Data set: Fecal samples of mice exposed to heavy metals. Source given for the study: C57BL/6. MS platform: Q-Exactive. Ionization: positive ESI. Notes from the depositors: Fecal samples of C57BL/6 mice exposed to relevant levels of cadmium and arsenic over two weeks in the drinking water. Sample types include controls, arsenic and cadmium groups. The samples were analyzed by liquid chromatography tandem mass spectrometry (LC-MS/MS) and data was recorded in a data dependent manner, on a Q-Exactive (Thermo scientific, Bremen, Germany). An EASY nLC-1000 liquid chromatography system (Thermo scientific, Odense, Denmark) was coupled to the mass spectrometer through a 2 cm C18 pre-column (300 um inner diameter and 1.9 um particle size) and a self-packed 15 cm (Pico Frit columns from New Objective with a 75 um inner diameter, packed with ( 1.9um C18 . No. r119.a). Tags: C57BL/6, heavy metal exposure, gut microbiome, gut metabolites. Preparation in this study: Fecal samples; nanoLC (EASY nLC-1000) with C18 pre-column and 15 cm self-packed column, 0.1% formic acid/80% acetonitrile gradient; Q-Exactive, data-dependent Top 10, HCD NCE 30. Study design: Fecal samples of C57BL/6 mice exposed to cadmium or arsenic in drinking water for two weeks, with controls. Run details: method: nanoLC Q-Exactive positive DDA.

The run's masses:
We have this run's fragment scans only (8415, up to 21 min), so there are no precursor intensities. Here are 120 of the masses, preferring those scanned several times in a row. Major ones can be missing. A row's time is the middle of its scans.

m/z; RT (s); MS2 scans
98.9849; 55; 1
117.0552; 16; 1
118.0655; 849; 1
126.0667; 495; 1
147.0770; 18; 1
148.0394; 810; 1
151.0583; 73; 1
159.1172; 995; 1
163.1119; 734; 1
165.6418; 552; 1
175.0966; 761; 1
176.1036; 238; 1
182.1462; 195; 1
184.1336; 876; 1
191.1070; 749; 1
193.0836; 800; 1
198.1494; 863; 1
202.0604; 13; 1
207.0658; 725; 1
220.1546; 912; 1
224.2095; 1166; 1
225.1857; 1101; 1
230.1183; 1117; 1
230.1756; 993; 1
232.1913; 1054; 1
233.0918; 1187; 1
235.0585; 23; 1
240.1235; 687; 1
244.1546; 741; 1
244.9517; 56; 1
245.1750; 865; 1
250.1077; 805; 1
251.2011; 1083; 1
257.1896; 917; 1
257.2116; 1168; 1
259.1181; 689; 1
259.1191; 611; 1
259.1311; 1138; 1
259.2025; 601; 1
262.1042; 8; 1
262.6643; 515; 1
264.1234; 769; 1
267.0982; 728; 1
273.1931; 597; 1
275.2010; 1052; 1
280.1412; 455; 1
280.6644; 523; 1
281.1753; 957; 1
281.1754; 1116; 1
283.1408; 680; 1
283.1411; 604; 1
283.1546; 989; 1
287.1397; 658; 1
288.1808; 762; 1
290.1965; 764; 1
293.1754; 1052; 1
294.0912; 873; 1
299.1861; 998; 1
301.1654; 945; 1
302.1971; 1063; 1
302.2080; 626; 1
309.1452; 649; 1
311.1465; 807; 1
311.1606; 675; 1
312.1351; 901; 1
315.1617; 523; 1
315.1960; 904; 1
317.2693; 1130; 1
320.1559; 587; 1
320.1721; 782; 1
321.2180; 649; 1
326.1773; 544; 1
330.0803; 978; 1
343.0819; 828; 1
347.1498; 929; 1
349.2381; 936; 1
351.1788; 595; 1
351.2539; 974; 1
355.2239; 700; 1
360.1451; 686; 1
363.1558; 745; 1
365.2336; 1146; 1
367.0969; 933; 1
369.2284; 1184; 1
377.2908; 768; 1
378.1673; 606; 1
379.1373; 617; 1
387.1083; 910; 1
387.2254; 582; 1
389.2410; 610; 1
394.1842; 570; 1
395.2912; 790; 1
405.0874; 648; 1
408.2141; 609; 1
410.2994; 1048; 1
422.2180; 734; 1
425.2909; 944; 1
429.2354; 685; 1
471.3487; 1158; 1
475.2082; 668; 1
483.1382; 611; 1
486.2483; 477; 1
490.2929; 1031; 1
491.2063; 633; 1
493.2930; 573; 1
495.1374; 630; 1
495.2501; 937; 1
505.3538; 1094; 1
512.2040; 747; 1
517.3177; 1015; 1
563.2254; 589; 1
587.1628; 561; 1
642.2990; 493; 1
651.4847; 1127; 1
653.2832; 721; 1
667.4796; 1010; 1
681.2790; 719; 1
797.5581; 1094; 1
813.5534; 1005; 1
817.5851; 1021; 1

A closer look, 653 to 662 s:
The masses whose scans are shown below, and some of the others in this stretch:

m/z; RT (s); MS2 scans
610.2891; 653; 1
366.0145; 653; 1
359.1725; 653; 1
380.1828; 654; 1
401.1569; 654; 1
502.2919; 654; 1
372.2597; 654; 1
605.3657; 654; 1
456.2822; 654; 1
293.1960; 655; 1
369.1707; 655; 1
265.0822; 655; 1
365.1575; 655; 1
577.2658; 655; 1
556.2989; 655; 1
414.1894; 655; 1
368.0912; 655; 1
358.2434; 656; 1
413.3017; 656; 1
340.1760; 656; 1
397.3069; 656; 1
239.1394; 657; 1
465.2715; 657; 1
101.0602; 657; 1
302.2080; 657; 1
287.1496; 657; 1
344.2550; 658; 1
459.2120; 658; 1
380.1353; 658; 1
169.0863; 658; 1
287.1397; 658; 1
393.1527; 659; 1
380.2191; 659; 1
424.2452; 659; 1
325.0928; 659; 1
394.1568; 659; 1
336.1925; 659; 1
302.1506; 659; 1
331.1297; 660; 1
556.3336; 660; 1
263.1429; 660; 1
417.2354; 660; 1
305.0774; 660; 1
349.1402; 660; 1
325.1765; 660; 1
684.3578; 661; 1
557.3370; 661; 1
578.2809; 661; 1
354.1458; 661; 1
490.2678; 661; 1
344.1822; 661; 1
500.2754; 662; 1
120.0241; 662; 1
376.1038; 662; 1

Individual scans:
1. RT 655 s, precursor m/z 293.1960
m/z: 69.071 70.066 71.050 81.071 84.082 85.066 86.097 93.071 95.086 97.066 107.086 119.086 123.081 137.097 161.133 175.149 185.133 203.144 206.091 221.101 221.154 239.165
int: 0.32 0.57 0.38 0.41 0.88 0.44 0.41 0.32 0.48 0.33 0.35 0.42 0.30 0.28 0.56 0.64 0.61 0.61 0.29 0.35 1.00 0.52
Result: Neutral losses: 3 H2O to 239.165. By mass alone: 97.066 C6H9O+, 95.086 C7H11+, 93.071 C7H9+, 86.097 C5H12N+, 85.066 C5H9O+, 84.082 C5H10N+, 81.071 C6H9+, 71.050 C4H7O+, 70.066 C4H8N+, 69.071 C5H9+.

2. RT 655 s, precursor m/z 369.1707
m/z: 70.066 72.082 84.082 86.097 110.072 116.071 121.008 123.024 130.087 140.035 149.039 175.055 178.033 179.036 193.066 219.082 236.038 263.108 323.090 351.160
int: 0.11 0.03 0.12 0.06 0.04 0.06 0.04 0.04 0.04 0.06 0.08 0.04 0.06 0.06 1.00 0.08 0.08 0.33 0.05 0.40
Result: Neutral losses: H2O to 351.160. By mass alone: 140.035 C6H6NO3+, 116.071 C5H10NO2+, 86.097 C5H12N+, 84.082 C5H10N+, 70.066 C4H8N+.

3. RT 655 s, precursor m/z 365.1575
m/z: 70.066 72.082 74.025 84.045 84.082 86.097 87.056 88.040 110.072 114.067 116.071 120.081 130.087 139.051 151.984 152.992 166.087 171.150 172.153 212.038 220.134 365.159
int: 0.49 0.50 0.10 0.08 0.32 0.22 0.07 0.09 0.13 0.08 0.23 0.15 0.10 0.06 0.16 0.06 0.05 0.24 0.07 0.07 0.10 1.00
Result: Tentative composition C15H21N6O5+. The call may need more than this one scan. Estimated probability 0.55.
Annotated peaks:
- 365.159 C15H21N6O5+ precursor
- 166.087 C9H12NO2+
- 139.051 C6H7N2O2+
- 130.087 C6H12NO2+
- 120.081 C8H10N+
- 116.071 C5H10NO2+
- 114.067 C4H8N3O+
- 110.072 C5H8N3+
- 88.040 C3H6NO2+
- 87.056 C3H7N2O+
- 86.097 C5H12N+
- 84.082 C5H10N+
- 84.045 C4H6NO+
- 74.025 C2H4NO2+
- 72.082 C4H10N+
- 70.066 C4H8N+

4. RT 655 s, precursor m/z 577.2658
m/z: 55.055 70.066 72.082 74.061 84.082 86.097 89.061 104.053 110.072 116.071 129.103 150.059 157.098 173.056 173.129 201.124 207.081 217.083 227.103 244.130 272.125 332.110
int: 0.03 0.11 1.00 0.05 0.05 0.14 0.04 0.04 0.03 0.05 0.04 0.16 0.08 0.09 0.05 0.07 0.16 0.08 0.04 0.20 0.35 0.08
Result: Likely formula C23H40N6O9S ([M+H]+, ion C23H41N6O9S+). Estimated probability 0.84.
Annotated peaks:
- 272.125 C11H18N3O5+
- 244.130 C10H18N3O4+
- 227.103 C10H15N2O4+
- 217.083 C8H13N2O5+
- 201.124 C9H17N2O3+
- 173.129 C8H17N2O2+
- 173.056 C6H9N2O4+
- 157.098 C7H13N2O2+
- 150.059 C5H12NO2S+
- 129.103 C6H13N2O+
- 116.071 C5H10NO2+
- 104.053 C4H10NS+
- 86.097 C5H12N+
- 84.082 C5H10N+
- 74.061 C3H8NO+
- 72.082 C4H10N+
- 70.066 C4H8N+

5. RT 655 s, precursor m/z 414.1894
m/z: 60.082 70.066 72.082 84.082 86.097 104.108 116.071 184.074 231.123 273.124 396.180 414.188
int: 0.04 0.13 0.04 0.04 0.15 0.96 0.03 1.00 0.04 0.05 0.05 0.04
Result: Tentatively the lipid LPC 8:1;O2 (C16H32NO9P, [M+H]+). Estimated probability 0.77.
Annotated peaks:
- 414.188 C16H33NO9P+ precursor
- 396.180 C16H31NO8P+
- 184.074 C5H15NO4P+
- 104.108 C5H14NO+
- 86.097 C5H12N+
- 84.082 C5H10N+
- 72.082 C4H10N+
- 70.066 C4H8N+

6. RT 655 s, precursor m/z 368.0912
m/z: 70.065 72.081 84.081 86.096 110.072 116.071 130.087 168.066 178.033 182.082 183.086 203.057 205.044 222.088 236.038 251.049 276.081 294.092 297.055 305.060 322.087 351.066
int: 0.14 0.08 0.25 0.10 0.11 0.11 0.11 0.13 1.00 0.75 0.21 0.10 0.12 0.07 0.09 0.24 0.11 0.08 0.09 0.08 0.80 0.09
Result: Tentative composition C15H18N3O6S+. Estimated probability 0.63.
Annotated peaks:
- 351.066 C15H15N2O6S+
- 322.087 C14H16N3O4S+
- 305.060 C14H13N2O4S+
- 297.055 C12H13N2O5S+
- 294.092 C13H16N3O3S+
- 276.081 C13H14N3O2S+
- 251.049 C11H11N2O3S+
- 236.038 C11H10NO3S+
- 222.088 C10H12N3O3+
- 205.044 C10H9N2OS+
- 182.082 C9H12NO3+
- 178.033 C9H8NOS+
- 168.066 C8H10NO3+
- 130.087 C6H12NO2+
- 116.071 C5H10NO2+
- 110.072 C5H8N3+
- 86.096 C5H12N+
- 84.081 C5H10N+
- 72.081 C4H10N+
- 70.065 C4H8N+

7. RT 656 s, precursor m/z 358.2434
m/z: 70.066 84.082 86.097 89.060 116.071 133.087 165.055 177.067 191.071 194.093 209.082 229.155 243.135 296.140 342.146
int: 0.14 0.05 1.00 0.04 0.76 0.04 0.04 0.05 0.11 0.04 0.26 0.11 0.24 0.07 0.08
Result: By mass alone: 116.071 C5H10NO2+, 86.097 C5H12N+, 70.066 C4H8N+.

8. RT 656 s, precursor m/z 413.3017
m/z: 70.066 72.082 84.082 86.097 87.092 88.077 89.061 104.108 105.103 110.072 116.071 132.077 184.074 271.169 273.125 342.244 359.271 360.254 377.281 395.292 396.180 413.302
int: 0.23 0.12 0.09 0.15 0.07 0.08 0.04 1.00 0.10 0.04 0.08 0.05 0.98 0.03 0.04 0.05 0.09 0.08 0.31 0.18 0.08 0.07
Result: Neutral losses: H2O to 395.292, 2 H2O to 377.281. By mass alone: 116.071 C5H10NO2+, 105.103 C4H13N2O+, 104.108 C5H14NO+, 88.077 C4H10NO+, 87.092 C4H11N2+, 86.097 C5H12N+, 84.082 C5H10N+, 72.082 C4H10N+, 70.066 C4H8N+.

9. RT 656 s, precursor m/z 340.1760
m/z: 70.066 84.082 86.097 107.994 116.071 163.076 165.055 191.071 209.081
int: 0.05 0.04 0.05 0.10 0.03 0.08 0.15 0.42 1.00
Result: Composition C17H26NO6+; not identified further. Estimated probability 0.94.
Annotated peaks:
- 209.081 C11H13O4+
- 191.071 C11H11O3+
- 165.055 C9H9O3+
- 163.076 C10H11O2+
- 107.994 CH2NO5+
- 86.097 C5H12N+
- 84.082 C5H10N+
- 70.066 C4H8N+

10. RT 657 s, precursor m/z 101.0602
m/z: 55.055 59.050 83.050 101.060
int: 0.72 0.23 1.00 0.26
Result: Composition C5H9O2+; not identified further. Estimated probability 1.00. Likely class: Lactones. May be an in-source fragment.
Annotated peaks:
- 101.060 C5H9O2+ precursor
- 83.050 C5H7O+
- 59.050 C3H7O+
- 55.055 C4H7+

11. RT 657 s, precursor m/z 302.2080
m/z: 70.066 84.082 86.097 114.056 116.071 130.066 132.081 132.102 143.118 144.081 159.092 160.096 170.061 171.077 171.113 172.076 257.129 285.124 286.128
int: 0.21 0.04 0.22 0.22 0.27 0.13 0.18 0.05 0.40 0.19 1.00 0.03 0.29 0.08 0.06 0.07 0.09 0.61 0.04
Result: Likely formula C14H27N3O4 ([M+H]+, ion C14H28N3O4+). Estimated probability 0.91.
Annotated peaks:
- 171.113 C8H15N2O2+
- 171.077 C7H11N2O3+
- 159.092 C10H11N2+
- 144.081 C10H10N+
- 143.118 C7H15N2O+
- 132.102 C6H14NO2+
- 132.081 C9H10N+
- 130.066 C9H8N+
- 116.071 C5H10NO2+
- 114.056 C5H8NO2+
- 86.097 C5H12N+
- 84.082 C5H10N+
- 70.066 C4H8N+

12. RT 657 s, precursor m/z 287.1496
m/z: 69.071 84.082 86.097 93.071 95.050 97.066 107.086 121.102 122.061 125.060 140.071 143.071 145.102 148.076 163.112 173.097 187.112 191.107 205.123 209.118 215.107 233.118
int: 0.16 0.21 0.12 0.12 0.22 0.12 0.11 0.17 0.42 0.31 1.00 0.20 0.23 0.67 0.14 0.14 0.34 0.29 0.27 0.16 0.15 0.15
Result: Neutral losses: 3 H2O to 233.118, C6H12O6 to 107.086. By mass alone: 143.071 C7H11O3+, 125.060 C7H9O2+, 122.061 C7H8NO+, 121.102 C9H13+, 107.086 C8H11+, 97.066 C6H9O+, 95.050 C6H7O+, 93.071 C7H9+, 86.097 C5H12N+, 84.082 C5H10N+, 69.071 C5H9+.

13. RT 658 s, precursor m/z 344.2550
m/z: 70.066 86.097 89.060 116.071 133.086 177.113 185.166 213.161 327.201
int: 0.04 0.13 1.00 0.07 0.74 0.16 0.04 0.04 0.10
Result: Tentatively Val-Leu-Ile, CCC(C)C(NC(=O)C(CC(C)C)NC(=O)C(N)C(C)C)C(=O)O or a related isomer (C17H33N3O4, [M+H]+). Estimated probability 0.51.
Annotated peaks:
- 213.161 C11H21N2O2+
- 185.166 C10H21N2O+
- 116.071 C5H10NO2+
- 86.097 C5H12N+

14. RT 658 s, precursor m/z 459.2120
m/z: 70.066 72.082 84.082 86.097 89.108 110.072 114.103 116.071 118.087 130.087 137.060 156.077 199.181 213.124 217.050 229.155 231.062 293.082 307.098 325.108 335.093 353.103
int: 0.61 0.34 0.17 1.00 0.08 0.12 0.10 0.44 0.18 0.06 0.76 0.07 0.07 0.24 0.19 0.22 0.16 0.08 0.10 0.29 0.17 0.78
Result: By mass alone: 130.087 C6H12NO2+, 118.087 C5H12NO2+, 116.071 C5H10NO2+, 114.103 C5H12N3+, 110.072 C5H8N3+, 89.108 C4H13N2+, 86.097 C5H12N+, 84.082 C5H10N+, 72.082 C4H10N+, 70.066 C4H8N+.

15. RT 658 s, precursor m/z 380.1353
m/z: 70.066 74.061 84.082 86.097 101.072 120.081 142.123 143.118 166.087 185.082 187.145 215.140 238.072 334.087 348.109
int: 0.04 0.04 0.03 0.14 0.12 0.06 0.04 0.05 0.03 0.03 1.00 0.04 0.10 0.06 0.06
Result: By mass alone: 120.081 C8H10N+, 101.072 C4H9N2O+, 86.097 C5H12N+.

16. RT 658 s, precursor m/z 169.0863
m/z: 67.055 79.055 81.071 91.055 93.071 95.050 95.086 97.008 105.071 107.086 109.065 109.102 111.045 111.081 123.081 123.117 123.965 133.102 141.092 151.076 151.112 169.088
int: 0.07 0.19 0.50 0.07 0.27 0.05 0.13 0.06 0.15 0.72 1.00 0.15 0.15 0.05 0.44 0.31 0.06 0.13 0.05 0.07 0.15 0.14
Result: Composition C9H13O3+; not identified further. May be an in-source fragment. Estimated probability 0.99.
Annotated peaks:
- 169.088 C9H13O3+ precursor
- 151.076 C9H11O2+
- 141.092 C8H13O2+
- 123.081 C8H11O+
- 111.081 C7H11O+
- 111.045 C6H7O2+
- 109.065 C7H9O+
- 107.086 C8H11+
- 105.071 C8H9+
- 95.086 C7H11+
- 95.050 C6H7O+
- 93.071 C7H9+
- 91.055 C7H7+
- 81.071 C6H9+
- 79.055 C6H7+
- 67.055 C5H7+

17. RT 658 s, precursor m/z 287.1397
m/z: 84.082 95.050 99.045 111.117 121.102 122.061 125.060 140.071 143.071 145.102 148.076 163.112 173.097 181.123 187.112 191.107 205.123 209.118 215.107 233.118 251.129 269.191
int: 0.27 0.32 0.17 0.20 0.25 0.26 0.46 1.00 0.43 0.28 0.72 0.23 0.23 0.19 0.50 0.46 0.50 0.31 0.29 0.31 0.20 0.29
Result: Likely formula C16H18N2O3 ([M+H]+, ion C16H19N2O3+). Estimated probability 0.79.
Annotated peaks:
- 233.118 C14H17O3+
- 215.107 C14H15O2+
- 209.118 C12H17O3+
- 205.123 C13H17O2+
- 191.107 C12H15O2+
- 187.112 C13H15O+
- 173.097 C12H13O+
- 163.112 C11H15O+
- 148.076 C9H10NO+
- 145.102 C11H13+
- 143.071 C7H11O3+
- 140.071 C7H10NO2+
- 125.060 C7H9O2+
- 122.061 C7H8NO+
- 121.102 C9H13+
- 111.117 C8H15+
- 99.045 C5H7O2+
- 95.050 C6H7O+
- 84.082 C5H10N+

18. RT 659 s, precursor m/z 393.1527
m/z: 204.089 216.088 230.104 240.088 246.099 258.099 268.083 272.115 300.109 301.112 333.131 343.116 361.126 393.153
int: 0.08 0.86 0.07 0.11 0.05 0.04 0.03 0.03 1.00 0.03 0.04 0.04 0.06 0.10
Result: [M+H]+ of C16H20N6O6; best candidate, uncertain: COC(=O)NC(C(=O)OC)C(O)Cc1c(C)nc2n(C)c3nc[nH]c3c(=O)n12. Estimated probability 0.67. Likely class: Carboxylic acids and derivatives.
Annotated peaks:
- 393.153 C16H21N6O6+ precursor
- 361.126 C15H17N6O5+
- 343.116 C15H15N6O4+
- 333.131 C14H17N6O4+
- 300.109 C11H16N4O6+•
- 240.088 C11H14NO5+
Structure candidates for C16H20N6O6 [M+H]+, most likely first:
- COC(=O)NC(C(=O)OC)C(O)Cc1c(C)nc2n(C)c3nc[nH]c3c(=O)n12 (67%)
- COC(=O)NC(CC(O)c1c(C)nc2n(C)c3nc[nH]c3c(=O)n12)C(=O)OC (in silico) (3%)
- something else (30%)

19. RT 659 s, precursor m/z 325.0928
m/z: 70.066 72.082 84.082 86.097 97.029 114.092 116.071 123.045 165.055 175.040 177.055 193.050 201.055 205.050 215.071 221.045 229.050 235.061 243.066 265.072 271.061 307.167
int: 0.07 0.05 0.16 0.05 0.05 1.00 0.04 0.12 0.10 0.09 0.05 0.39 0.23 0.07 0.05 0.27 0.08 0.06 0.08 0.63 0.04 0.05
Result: Neutral losses: C2H4O2 to 265.072, C5H8O4 to 193.050. By mass alone: 123.045 C7H7O2+, 114.092 C6H12NO+, 97.029 C5H5O2+, 86.097 C5H12N+, 84.082 C5H10N+, 72.082 C4H10N+, 70.066 C4H8N+.

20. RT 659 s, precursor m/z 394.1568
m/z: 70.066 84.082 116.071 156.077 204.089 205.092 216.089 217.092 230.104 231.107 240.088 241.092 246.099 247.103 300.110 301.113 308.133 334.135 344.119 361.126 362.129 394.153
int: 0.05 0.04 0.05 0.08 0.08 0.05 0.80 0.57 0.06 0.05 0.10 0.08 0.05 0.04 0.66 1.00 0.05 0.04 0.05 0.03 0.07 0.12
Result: Tentative composition C16H21N6O6+. The selected precursor is its M+1 isotope peak.

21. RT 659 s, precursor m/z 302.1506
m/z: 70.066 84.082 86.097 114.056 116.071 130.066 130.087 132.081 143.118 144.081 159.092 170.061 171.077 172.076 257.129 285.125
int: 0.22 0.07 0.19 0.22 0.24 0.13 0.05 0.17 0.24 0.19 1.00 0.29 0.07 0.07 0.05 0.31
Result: Level 3: C16H19N3O3 | [M+H]+ | trp-pro or isomer | NC(Cc1c[nH]c2ccccc12)C(=O)N1CCCC1C(=O)O. Class: Organic acids and derivatives > Carboxylic acids and derivatives.
Annotated peaks:
- 285.125 C16H17N2O3+
- 257.129 C15H17N2O2+
- 170.061 C11H8NO+
- 159.092 C10H11N2+
- 144.081 C10H10N+
- 132.081 C9H10N+

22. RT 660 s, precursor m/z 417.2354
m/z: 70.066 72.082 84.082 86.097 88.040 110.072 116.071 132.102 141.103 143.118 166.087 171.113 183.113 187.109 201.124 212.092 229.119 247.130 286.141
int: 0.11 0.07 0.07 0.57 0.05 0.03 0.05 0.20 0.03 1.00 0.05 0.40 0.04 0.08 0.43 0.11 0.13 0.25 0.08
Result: Likely formula C18H32N4O7 ([M+H]+, ion C18H33N4O7+). Estimated probability 0.99. Likely class: Polypeptides.
Annotated peaks:
- 286.141 C12H20N3O5+
- 247.130 C10H19N2O5+
- 229.119 C10H17N2O4+
- 212.092 C10H14NO4+
- 201.124 C9H17N2O3+
- 187.109 C8H15N2O3+
- 171.113 C8H15N2O2+
- 166.087 C9H12NO2+
- 143.118 C7H15N2O+
- 132.102 C6H14NO2+
- 116.071 C5H10NO2+
- 88.040 C3H6NO2+
- 86.097 C5H12N+
- 84.082 C5H10N+
- 72.082 C4H10N+
- 70.066 C4H8N+

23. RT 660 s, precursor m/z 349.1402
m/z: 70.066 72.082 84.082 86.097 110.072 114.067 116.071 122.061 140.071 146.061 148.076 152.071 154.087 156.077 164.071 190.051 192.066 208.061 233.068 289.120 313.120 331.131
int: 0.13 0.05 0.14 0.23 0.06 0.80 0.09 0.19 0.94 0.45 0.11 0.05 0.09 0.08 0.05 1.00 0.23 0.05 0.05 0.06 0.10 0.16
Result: Likely formula C17H20N2O6 ([M+H]+, ion C17H21N2O6+). Estimated probability 0.81.
Annotated peaks:
- 331.131 C17H19N2O5+
- 313.120 C17H17N2O4+
- 289.120 C15H17N2O4+
- 208.061 C10H10NO4+
- 192.066 C10H10NO3+
- 190.051 C10H8NO3+
- 164.071 C9H10NO2+
- 154.087 C8H12NO2+
- 152.071 C8H10NO2+
- 148.076 C9H10NO+
- 146.061 C9H8NO+
- 140.071 C7H10NO2+
- 122.061 C7H8NO+
- 86.097 C5H12N+
- 84.082 C5H10N+
- 72.082 C4H10N+
- 70.066 C4H8N+

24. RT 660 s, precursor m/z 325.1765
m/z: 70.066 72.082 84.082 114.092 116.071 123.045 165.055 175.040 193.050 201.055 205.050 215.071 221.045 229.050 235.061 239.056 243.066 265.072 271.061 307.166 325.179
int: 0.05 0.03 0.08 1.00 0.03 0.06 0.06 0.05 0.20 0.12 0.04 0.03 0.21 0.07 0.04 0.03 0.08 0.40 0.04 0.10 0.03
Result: Tentative composition C16H25N2O5+. Estimated probability 0.69.
Annotated peaks:
- 325.179 C16H25N2O5+ precursor
- 307.166 C16H23N2O4+
- 193.050 C10H9O4+
- 175.040 C10H7O3+
- 165.055 C9H9O3+
- 123.045 C7H7O2+
- 114.092 C6H12NO+
- 84.082 C5H10N+
- 70.066 C4H8N+

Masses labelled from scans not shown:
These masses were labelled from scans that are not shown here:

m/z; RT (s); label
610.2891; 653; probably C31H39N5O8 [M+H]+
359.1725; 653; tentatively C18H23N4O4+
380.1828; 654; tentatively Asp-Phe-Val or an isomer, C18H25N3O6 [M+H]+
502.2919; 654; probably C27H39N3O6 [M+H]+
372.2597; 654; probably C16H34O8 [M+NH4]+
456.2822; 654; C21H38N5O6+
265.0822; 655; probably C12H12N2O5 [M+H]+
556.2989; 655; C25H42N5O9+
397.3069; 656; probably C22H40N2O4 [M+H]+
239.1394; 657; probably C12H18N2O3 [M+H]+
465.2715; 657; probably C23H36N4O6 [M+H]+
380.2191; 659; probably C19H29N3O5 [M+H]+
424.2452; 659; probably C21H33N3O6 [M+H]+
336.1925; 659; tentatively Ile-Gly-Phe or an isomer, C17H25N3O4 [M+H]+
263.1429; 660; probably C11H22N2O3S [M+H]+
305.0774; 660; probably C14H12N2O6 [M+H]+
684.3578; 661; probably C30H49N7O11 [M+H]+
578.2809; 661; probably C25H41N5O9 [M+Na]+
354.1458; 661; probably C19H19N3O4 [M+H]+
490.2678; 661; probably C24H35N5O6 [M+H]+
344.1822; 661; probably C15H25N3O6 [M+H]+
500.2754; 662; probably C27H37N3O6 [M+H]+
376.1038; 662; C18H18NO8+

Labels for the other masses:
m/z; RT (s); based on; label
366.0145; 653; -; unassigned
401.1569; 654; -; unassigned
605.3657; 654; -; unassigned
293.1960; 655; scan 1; unassigned
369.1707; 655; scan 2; unassigned
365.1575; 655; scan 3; tentatively C15H21N6O5+
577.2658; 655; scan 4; probably C23H40N6O9S [M+H]+
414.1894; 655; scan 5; tentatively LPC 8:1;O2, C16H32NO9P [M+H]+
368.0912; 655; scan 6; tentatively C15H18N3O6S+
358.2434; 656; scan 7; unassigned
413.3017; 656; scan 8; unassigned
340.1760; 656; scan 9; C17H26NO6+
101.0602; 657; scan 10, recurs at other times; C5H9O2+ (perhaps background, or a peak's tail)
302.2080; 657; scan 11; probably C14H27N3O4 [M+H]+
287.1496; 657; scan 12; unassigned
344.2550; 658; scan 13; tentatively Val-Leu-Ile or an isomer, C17H33N3O4 [M+H]+
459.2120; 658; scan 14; unassigned
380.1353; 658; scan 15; unassigned
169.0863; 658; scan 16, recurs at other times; C9H13O3+ (perhaps background, or a peak's tail)
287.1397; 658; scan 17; probably C16H18N2O3 [M+H]+
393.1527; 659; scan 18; tentatively COC(=O)NC(C(=O)OC)C(O)Cc1c(C)nc2n(C)c3nc[nH]c3c(=O)n12, C16H20N6O6 [M+H]+
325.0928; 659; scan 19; unassigned
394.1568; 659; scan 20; perhaps an isotope peak of C16H21N6O6+
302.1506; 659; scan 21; tentatively trp-pro or an isomer, C16H19N3O3 [M+H]+
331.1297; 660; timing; probably [M+H-H2O]+ of the molecule that gives 349.1402 (C17H20N2O6)
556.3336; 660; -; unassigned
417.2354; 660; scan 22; probably C18H32N4O7 [M+H]+
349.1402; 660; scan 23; probably C17H20N2O6 [M+H]+
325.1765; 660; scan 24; tentatively C16H25N2O5+
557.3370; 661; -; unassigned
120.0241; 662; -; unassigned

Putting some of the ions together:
- At 660 s, 2 masses probably come from one molecule, C17H20N2O6: 349.1402 [M+H]+ and 331.1297 [M+H-H2O]+.